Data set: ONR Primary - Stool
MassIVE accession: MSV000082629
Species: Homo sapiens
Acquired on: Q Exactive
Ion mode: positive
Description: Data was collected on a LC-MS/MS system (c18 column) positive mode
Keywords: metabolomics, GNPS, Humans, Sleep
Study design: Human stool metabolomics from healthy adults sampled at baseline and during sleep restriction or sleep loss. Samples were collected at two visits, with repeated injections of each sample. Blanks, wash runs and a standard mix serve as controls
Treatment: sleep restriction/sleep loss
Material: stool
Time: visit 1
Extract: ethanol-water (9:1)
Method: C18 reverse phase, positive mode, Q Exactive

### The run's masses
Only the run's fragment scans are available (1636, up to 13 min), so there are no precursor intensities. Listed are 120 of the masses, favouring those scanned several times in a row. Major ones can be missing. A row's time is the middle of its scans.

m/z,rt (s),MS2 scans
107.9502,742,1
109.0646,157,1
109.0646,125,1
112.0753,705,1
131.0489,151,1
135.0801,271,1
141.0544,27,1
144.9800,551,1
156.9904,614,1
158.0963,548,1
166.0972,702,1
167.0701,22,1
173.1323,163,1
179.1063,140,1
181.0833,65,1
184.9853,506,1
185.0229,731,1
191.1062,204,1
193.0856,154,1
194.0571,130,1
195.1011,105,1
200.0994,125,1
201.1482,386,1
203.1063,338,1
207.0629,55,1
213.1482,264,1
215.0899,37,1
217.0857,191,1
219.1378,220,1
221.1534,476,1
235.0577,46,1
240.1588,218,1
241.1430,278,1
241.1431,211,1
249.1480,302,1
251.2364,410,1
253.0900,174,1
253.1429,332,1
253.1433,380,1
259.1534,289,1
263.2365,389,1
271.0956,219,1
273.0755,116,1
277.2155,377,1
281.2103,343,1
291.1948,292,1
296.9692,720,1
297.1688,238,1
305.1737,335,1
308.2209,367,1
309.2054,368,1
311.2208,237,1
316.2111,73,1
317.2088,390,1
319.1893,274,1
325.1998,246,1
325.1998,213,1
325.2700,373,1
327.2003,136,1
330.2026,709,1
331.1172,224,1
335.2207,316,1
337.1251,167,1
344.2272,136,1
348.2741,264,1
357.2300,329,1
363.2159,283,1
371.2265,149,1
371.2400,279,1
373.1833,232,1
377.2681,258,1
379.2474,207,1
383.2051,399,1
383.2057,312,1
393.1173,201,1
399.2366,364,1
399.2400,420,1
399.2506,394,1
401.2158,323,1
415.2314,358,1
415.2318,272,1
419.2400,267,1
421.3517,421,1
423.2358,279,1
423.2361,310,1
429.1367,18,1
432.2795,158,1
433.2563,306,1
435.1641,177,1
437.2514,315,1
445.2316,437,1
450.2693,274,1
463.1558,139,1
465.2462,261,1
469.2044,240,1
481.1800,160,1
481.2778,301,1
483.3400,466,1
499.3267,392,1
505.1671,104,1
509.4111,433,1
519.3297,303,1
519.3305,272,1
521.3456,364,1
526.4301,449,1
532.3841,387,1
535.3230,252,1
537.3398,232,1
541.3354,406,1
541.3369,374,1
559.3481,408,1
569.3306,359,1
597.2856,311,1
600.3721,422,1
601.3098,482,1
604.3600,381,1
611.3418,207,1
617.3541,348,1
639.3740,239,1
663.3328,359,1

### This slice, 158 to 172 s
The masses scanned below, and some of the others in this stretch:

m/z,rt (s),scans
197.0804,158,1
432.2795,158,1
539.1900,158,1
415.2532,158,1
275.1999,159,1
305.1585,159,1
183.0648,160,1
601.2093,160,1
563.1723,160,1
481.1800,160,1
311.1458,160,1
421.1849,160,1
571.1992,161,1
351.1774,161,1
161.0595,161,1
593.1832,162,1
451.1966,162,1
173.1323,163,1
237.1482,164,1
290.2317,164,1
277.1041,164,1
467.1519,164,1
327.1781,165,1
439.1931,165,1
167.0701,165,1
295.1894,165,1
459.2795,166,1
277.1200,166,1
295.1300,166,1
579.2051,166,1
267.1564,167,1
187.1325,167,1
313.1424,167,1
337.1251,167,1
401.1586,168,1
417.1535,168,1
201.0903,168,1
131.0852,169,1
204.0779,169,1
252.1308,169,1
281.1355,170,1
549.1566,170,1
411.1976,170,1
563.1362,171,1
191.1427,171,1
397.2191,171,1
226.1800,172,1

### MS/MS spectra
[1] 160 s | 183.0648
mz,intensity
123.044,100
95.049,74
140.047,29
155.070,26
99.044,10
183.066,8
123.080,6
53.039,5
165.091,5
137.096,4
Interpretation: C9H10O4, seen as [M+H]+. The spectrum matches Syringaldehyde, O=Cc1cc(OC)c(O)c(OC)c1 (MSI level 2). No standard was run, so an isomer is possible.
Peak formulas, by exact mass: 53.039: C4H5+ (loss of C5H6O4); 95.049: C6H7O+ (loss of C3H4O3); 123.044: C7H7O2+ (loss of C2H4O2); 140.047: C7H8O3+•; 155.070: C8H11O3+ (loss of CO); 183.066: C9H11O4+ precursor

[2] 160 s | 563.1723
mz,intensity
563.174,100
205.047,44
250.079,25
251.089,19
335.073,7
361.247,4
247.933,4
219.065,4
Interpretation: C25H32NaO13+; most likely C25H32O13 as [M+Na]+. No structure assigned.
Peak formulas, by exact mass: 205.047: C9H10NaO4+; 219.065: C12H11O4+; 251.089: C11H16NaO5+; 335.073: C14H16NaO8+; 563.174: C25H32NaO13+ precursor

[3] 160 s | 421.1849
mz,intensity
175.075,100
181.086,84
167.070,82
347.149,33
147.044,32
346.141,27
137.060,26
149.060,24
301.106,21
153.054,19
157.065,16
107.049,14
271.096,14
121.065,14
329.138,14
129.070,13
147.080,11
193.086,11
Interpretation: C22H29O8+; most likely C22H28O8 as [M+H]+. No structure assigned.
Peak formulas, by exact mass: 107.049: C7H7O+; 121.065: C8H9O+; 129.070: C10H9+; 137.060: C8H9O2+; 147.044: C9H7O2+; 147.080: C10H11O+; 149.060: C9H9O2+; 153.054: C8H9O3+; 157.065: C11H9O+; 167.070: C9H11O3+; 175.075: C11H11O2+; 181.086: C10H13O3+; 193.086: C11H13O3+; 271.096: C16H15O4+ (loss of C6H14O4); 301.106: C17H17O5+ (loss of C5H12O3); 329.138: C19H21O5+ (loss of C3H8O3); 346.141: C19H22O6+•; 347.149: C19H23O6+ (loss of C3H6O2)

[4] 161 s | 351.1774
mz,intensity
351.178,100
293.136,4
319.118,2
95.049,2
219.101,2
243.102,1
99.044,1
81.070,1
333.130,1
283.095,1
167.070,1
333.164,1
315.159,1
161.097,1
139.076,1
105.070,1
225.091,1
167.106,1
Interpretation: The ion is C17H28NaO6+.
Peak formulas, by exact mass: 81.070: C6H9+; 95.049: C6H7O+; 99.044: C5H7O2+; 105.070: C8H9+; 139.076: C8H11O2+; 161.097: C11H13O+; 167.070: C9H11O3+ (loss of C8H17NaO3); 167.106: C10H15O2+ (loss of C7H13NaO4); 293.136: C14H22NaO5+ (loss of C3H6O); 351.178: C17H28NaO6+ precursor

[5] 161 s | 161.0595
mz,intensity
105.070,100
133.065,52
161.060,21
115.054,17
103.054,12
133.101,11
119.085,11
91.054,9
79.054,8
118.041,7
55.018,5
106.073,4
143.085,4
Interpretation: The ion is C10H9O2+. May be an in-source fragment.
Peak formulas, by exact mass: 55.018: C3H3O+ (loss of C7H6O); 79.054: C6H7+ (loss of C4H2O2); 91.054: C7H7+ (loss of C3H2O2); 103.054: C8H7+ (loss of C2H2O2); 105.070: C8H9+ (loss of C2O2); 115.054: C9H7+ (loss of CH2O2); 133.065: C9H9O+ (loss of CO); 161.060: C10H9O2+ precursor

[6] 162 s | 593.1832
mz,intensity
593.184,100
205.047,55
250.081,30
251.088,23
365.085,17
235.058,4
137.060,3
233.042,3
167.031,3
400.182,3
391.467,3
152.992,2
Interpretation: C26H34NaO14+; most likely C26H34O14 as [M+Na]+. No structure assigned.
Structure candidates for C26H34O14 [M+Na]+, most likely first: 0.11 COc1cc(C(=O)OCC2OC(Oc3c(OC)cc(CC(O)CO)cc3OC)C(O)C(O)C2O)cc(OC)c1O (in silico); 0.89 other
Peak formulas, by exact mass: 137.060: C8H9O2+; 167.031: C6H8NaO4+; 205.047: C9H10NaO4+; 233.042: C10H10NaO5+; 235.058: C10H12NaO5+; 250.081: C11H15NaO5+•; 251.088: C11H16NaO5+; 365.085: C15H18NaO9+; 593.184: C26H34NaO14+ precursor

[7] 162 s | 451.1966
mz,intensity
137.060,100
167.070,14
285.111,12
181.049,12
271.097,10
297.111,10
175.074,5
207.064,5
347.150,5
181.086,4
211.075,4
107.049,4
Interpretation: Tentative composition C23H31O9+.
Peak formulas, by exact mass: 107.049: C7H7O+; 137.060: C8H9O2+; 167.070: C9H11O3+; 181.049: C9H9O4+; 181.086: C10H13O3+; 207.064: C11H11O4+; 211.075: C14H11O2+; 271.097: C16H15O4+ (loss of C7H16O5); 285.111: C17H17O4+ (loss of C6H14O5)

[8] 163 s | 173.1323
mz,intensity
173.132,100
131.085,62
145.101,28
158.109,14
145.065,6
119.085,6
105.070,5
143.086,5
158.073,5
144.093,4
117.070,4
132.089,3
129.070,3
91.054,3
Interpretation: The ion is C13H17+. May be an in-source fragment.
Peak formulas, by exact mass: 91.054: C7H7+ (loss of C6H10); 105.070: C8H9+ (loss of C5H8); 117.070: C9H9+ (loss of C4H8); 119.085: C9H11+ (loss of C4H6); 129.070: C10H9+ (loss of C3H8); 131.085: C10H11+ (loss of C3H6); 143.086: C11H11+ (loss of C2H6); 145.101: C11H13+ (loss of C2H4); 158.109: C12H14+•; 173.132: C13H17+ precursor

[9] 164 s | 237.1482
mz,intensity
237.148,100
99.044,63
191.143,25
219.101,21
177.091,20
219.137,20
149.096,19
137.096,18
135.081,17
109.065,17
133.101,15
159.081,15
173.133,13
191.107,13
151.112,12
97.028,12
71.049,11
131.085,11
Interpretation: The ion is C14H21O3+.
Peak formulas, by exact mass: 71.049: C4H7O+ (loss of C10H14O2); 97.028: C5H5O2+ (loss of C9H16O); 99.044: C5H7O2+ (loss of C9H14O); 109.065: C7H9O+ (loss of C7H12O2); 131.085: C10H11+ (loss of C4H10O3); 133.101: C10H13+ (loss of C4H8O3); 137.096: C9H13O+ (loss of C5H8O2); 149.096: C10H13O+ (loss of C4H8O2); 151.112: C10H15O+ (loss of C4H6O2); 159.081: C11H11O+; 173.133: C13H17+ (loss of CH2O2 + H2O); 177.091: C11H13O2+ (loss of C3H8O); 191.107: C12H15O2+ (loss of C2H6O); 191.143: C13H19O+ (loss of CH2O2); 219.137: C14H19O2+ (loss of H2O); 237.148: C14H21O3+ precursor

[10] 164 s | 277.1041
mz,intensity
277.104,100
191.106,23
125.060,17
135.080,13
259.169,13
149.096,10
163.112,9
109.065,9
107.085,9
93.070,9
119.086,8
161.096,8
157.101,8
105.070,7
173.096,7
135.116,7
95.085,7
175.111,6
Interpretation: C13H18NaO5+; most likely C13H18O5 as [M+Na]+. No structure assigned.
Peak formulas, by exact mass: 93.070: C7H9+ (loss of C6H9NaO5); 95.085: C7H11+ (loss of C6H7NaO5); 105.070: C8H9+ (loss of C5H9NaO5); 107.085: C8H11+ (loss of C5H7NaO5); 109.065: C7H9O+ (loss of C6H9NaO4); 119.086: C9H11+ (loss of C4H7NaO5); 125.060: C7H9O2+ (loss of C6H9NaO3); 135.116: C10H15+ (loss of C3H3NaO5); 149.096: C10H13O+ (loss of C3H5NaO4); 157.101: C12H13+; 161.096: C11H13O+ (loss of C2H5NaO4); 163.112: C11H15O+ (loss of C2H3NaO4); 173.096: C12H13O+; 175.111: C12H15O+ (loss of CH3NaO4); 191.106: C12H15O2+ (loss of CH3NaO3); 277.104: C13H18NaO5+ precursor

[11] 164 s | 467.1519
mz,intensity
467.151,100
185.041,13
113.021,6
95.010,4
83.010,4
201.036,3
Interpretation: C20H28NaO11+; most likely C20H28O11 as [M+Na]+. No structure assigned.
Peak formulas, by exact mass: 83.010: C2H4NaO2+; 95.010: C3H4NaO2+; 113.021: C3H6NaO3+; 185.041: C6H10NaO5+; 467.151: C20H28NaO11+ precursor

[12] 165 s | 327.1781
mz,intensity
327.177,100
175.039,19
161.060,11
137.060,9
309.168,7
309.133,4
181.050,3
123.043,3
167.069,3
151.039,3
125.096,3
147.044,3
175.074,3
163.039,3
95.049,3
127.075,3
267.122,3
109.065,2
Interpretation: Losses from the precursor: H2O to 309.168. By mass alone: 137.060 C8H9O2+, 127.075 C7H11O2+, 109.065 C7H9O+, 95.049 C6H7O+. No confident formula. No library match.

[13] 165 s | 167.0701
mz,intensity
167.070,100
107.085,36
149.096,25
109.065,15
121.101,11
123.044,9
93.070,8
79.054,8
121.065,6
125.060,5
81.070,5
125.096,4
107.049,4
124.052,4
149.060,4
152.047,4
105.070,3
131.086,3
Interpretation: C9H11O3+; most likely C9H10O3 as [M+H]+. No structure assigned.
Peak formulas, by exact mass: 79.054: C6H7+ (loss of C3H4O3); 81.070: C6H9+ (loss of C3H2O3); 93.070: C7H9+ (loss of C2H2O3); 105.070: C8H9+ (loss of CH2O3); 107.049: C7H7O+ (loss of C2H4O2); 109.065: C7H9O+ (loss of C2H2O2); 121.065: C8H9O+ (loss of CH2O2); 123.044: C7H7O2+ (loss of C2H4O); 124.052: C7H8O2+•; 125.060: C7H9O2+ (loss of C2H2O); 149.060: C9H9O2+ (loss of H2O); 167.070: C9H11O3+ precursor

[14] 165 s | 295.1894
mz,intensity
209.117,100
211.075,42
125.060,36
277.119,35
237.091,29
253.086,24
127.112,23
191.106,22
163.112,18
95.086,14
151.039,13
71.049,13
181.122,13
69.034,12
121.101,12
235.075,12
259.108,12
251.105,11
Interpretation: C17H27O4+; most likely C17H26O4 as [M+H]+. No structure assigned.
Peak formulas, by exact mass: 69.034: C4H5O+; 71.049: C4H7O+; 95.086: C7H11+; 125.060: C7H9O2+ (loss of C10H18O2); 127.112: C8H15O+ (loss of C9H12O3); 151.039: C8H7O3+ (loss of C9H20O); 163.112: C11H15O+ (loss of C6H12O3); 181.122: C11H17O2+ (loss of C6H10O2); 191.106: C12H15O2+ (loss of C5H12O2); 209.117: C12H17O3+ (loss of C5H10O)

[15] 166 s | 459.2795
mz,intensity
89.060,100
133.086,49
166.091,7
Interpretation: C20H42O11, seen as [M+H]+; assigned to decaethylene glycol, OCCOCCOCCOCCOCCOCCOCCOCCOCCOCCO.
Structure candidates for C20H42O11 [M+H]+, most likely first: 0.90 decaethylene glycol, OCCOCCOCCOCCOCCOCCOCCOCCOCCOCCO; 0.10 other
Peak formulas, by exact mass: 89.060: C4H9O2+; 133.086: C6H13O3+

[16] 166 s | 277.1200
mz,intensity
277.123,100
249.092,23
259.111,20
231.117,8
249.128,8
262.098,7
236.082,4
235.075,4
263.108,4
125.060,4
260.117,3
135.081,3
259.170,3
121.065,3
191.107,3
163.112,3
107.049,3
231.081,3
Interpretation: By mass alone: 125.060 C7H9O2+, 121.065 C8H9O+, 107.049 C7H7O+. No confident formula. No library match.

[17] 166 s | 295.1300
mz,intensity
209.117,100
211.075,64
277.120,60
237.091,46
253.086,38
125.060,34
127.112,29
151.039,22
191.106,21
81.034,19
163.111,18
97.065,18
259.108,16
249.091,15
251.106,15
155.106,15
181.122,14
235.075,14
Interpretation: Losses from the precursor: H2O to 277.120, 2 H2O to 259.108. By mass alone: 163.111 C11H15O+, 155.106 C9H15O2+, 127.112 C8H15O+, 125.060 C7H9O2+, 97.065 C6H9O+, 81.034 C5H5O+. Candidate ion formulas, none certain: C17H20NaO3+ 0.22. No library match.

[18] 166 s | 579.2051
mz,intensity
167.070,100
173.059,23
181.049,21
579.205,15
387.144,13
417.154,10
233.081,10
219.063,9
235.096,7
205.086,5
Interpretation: The ion is C28H35O13+.
Structure candidates for C28H36O14 [M+H-H2O]+, most likely first: 0.15 COc1cc(C2OCC3(OC4OC(CO)C(O)C(O)C4O)C(c4cc(OC)c(O)c(OC)c4)OCC23)cc(OC)c1O; 0.85 other
Peak formulas, by exact mass: 167.070: C9H11O3+; 173.059: C11H9O2+; 181.049: C9H9O4+; 205.086: C12H13O3+; 233.081: C13H13O4+; 235.096: C13H15O4+; 387.144: C21H23O7+ (loss of C7H12O6); 417.154: C22H25O8+ (loss of C6H10O5); 579.205: C28H35O13+ precursor

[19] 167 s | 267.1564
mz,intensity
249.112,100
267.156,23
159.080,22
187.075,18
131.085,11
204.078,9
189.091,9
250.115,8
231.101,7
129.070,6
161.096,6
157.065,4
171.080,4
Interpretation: No confident formula. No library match.

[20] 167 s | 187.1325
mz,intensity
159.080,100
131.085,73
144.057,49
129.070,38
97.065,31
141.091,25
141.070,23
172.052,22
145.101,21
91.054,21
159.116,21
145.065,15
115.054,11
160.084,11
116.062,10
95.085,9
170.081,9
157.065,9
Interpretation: The ion is C10H19O3+. This scan alone may not settle the call.

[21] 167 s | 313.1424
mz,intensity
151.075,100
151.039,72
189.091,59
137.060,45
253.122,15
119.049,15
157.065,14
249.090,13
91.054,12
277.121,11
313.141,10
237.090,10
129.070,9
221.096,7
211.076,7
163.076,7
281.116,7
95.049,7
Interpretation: The ion is C19H21O4+.
Peak formulas, by exact mass: 91.054: C7H7+; 95.049: C6H7O+; 119.049: C8H7O+ (loss of C11H14O3); 129.070: C10H9+ (loss of C9H12O4); 137.060: C8H9O2+ (loss of C11H12O2); 151.039: C8H7O3+ (loss of C11H14O); 151.075: C9H11O2+ (loss of C10H10O2); 157.065: C11H9O+ (loss of C8H12O3); 163.076: C10H11O2+ (loss of C9H10O2); 189.091: C12H13O2+ (loss of C7H8O2); 211.076: C14H11O2+ (loss of C5H10O2); 221.096: C16H13O+ (loss of C3H8O3); 237.090: C16H13O2+ (loss of C3H8O2); 249.090: C17H13O2+; 253.122: C17H17O2+ (loss of C2H4O2); 277.121: C19H17O2+ (loss of 2 H2O); 281.116: C18H17O3+ (loss of CH4O); 313.141: C19H21O4+ precursor

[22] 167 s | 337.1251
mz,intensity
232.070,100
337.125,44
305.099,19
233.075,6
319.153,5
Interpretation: C15H22NaO7+; most likely C15H22O7 as [M+Na]+. No structure assigned.
Structure candidates for C15H22O7 [M+Na]+, most likely first: 0.18 COc1cc(C=CCO)cc(OC)c1OC(CO)C(O)CO (in silico); 0.82 other
Peak formulas, by exact mass: 232.070: C11H13NaO4+•; 305.099: C14H18NaO6+ (loss of CH4O); 337.125: C15H22NaO7+ precursor

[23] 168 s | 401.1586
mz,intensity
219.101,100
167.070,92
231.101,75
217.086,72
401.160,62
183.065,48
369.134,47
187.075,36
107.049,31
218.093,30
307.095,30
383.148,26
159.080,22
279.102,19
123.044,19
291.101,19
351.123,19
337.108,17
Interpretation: The ion is C22H25O7+.
Structure candidates for C22H26O8 [M+H-H2O]+, most likely first: 0.07 COc1cc2c(c(OC)c1O)C1c3c(cc(OC)c(O)c3OC)OCC(C2)C1CO; 0.05 syringaresinol, COc1cc(C2OCC3C(c4cc(OC)c(O)c(OC)c4)OCC23)cc(OC)c1O; 0.88 other
Peak formulas, by exact mass: 107.049: C7H7O+; 123.044: C7H7O2+; 159.080: C11H11O+; 167.070: C9H11O3+; 183.065: C9H11O4+; 187.075: C12H11O2+; 217.086: C13H13O3+ (loss of C9H12O4); 218.093: C13H14O3+•; 219.101: C13H15O3+ (loss of C9H10O4); 231.101: C14H15O3+ (loss of C8H10O4); 279.102: C18H15O3+ (loss of C4H10O4); 291.101: C19H15O3+; 337.108: C20H17O5+; 351.123: C21H19O5+; 369.134: C21H21O6+ (loss of CH4O); 383.148: C22H23O6+ (loss of H2O); 401.160: C22H25O7+ precursor

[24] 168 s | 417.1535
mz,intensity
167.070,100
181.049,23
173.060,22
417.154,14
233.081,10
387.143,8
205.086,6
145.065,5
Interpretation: The ion is C22H25O8+.
Peak formulas, by exact mass: 145.065: C10H9O+; 167.070: C9H11O3+; 173.060: C11H9O2+; 181.049: C9H9O4+; 205.086: C12H13O3+; 233.081: C13H13O4+ (loss of C9H12O4); 387.143: C21H23O7+ (loss of CH2O); 417.154: C22H25O8+ precursor

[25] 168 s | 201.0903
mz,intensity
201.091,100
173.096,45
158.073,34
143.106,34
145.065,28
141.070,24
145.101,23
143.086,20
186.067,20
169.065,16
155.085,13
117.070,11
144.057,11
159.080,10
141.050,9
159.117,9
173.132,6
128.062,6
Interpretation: The ion is C13H13O2+.
Peak formulas, by exact mass: 117.070: C9H9+ (loss of C4H4O2); 128.062: C10H8+•; 141.070: C11H9+ (loss of C2H4O2); 143.086: C11H11+ (loss of C2H2O2); 144.057: C10H8O+•; 145.065: C10H9O+ (loss of C3H4O); 145.101: C11H13+ (loss of C2O2); 155.085: C12H11+ (loss of CH2O2); 158.073: C11H10O+•; 159.080: C11H11O+ (loss of C2H2O); 169.065: C12H9O+ (loss of CH4O); 173.096: C12H13O+ (loss of CO); 186.067: C12H10O2+•; 201.091: C13H13O2+ precursor

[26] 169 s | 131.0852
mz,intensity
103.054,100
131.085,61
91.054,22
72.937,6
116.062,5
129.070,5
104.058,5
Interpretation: The ion is C10H11+.
Peak formulas, by exact mass: 91.054: C7H7+ (loss of C3H4); 103.054: C8H7+ (loss of C2H4); 131.085: C10H11+ precursor

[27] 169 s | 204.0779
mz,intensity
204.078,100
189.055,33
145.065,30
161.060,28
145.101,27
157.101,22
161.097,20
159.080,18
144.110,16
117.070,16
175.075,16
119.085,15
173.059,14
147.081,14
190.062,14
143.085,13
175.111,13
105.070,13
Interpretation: By mass alone: 143.085 C11H11+, 105.070 C8H9+. Candidate ion formulas, none certain: C8H15NO3P+ 0.12. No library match.

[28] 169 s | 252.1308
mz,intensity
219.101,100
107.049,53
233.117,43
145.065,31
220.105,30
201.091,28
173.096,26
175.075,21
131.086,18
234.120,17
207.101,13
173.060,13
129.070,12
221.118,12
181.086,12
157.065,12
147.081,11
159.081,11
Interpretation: No confident formula. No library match.

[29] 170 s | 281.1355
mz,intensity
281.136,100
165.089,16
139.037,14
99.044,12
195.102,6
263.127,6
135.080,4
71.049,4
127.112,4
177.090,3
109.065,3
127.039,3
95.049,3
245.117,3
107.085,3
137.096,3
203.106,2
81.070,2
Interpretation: C13H22NaO5+; most likely C13H22O5 as [M+Na]+. No structure assigned.
Peak formulas, by exact mass: 71.049: C4H7O+; 81.070: C6H9+; 95.049: C6H7O+ (loss of C7H15NaO4); 99.044: C5H7O2+ (loss of C8H15NaO3); 107.085: C8H11+ (loss of C5H11NaO5); 109.065: C7H9O+ (loss of C6H13NaO4); 127.039: C6H7O3+ (loss of C7H15NaO2); 127.112: C8H15O+ (loss of C5H7NaO4); 137.096: C9H13O+ (loss of C4H9NaO4); 139.037: C5H8NaO3+ (loss of C8H14O2); 165.089: C8H14NaO2+ (loss of C5H8O3); 177.090: C11H13O2+; 195.102: C11H15O3+; 203.106: C13H15O2+; 281.136: C13H22NaO5+ precursor

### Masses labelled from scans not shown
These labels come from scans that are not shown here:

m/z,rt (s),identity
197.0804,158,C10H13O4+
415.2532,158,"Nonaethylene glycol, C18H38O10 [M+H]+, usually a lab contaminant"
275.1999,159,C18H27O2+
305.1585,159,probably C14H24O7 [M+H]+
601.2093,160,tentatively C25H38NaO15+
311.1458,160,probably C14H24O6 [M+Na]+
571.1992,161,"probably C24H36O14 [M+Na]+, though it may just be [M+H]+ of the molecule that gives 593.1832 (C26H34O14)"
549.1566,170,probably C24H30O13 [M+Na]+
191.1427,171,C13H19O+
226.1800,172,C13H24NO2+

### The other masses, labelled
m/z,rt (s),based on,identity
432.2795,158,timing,"probably [M+NH4]+ of the molecule that gives 415.2532 (Nonaethylene glycol), usually a lab contaminant"
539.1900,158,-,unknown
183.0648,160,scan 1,"putatively Syringaldehyde, C9H10O4 [M+H]+"
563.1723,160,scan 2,probably C25H32O13 [M+Na]+
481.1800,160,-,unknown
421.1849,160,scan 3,probably C22H28O8 [M+H]+
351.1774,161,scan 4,C17H28NaO6+
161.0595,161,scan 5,C10H9O2+
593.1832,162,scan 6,probably C26H34O14 [M+Na]+
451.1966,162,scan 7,tentatively C23H31O9+
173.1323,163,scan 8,C13H17+
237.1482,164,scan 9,C14H21O3+
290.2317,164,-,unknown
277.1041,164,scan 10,probably C13H18O5 [M+Na]+
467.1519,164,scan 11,probably C20H28O11 [M+Na]+
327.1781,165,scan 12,unknown
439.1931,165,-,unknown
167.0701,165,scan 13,probably C9H10O3 [M+H]+
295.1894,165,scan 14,probably C17H26O4 [M+H]+
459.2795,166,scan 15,"decaethylene glycol, C20H42O11 [M+H]+, usually a lab contaminant"
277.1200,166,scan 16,unknown
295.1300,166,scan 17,unknown
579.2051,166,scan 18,C28H35O13+
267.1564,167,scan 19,unknown
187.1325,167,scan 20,probably C10H19O3+
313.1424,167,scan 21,C19H21O4+
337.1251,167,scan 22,probably C15H22O7 [M+Na]+
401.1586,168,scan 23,C22H25O7+
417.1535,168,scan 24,C22H25O8+
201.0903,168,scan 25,C13H13O2+
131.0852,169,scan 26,C10H11+
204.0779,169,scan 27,unknown
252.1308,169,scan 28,unknown
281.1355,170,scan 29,probably C13H22O5 [M+Na]+
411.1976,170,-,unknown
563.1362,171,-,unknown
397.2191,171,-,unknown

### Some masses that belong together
- At 158 s, 2 masses probably come from one molecule, Nonaethylene glycol (C18H38O10), usually a lab contaminant: 415.2532 [M+H]+ and 432.2795 [M+NH4]+.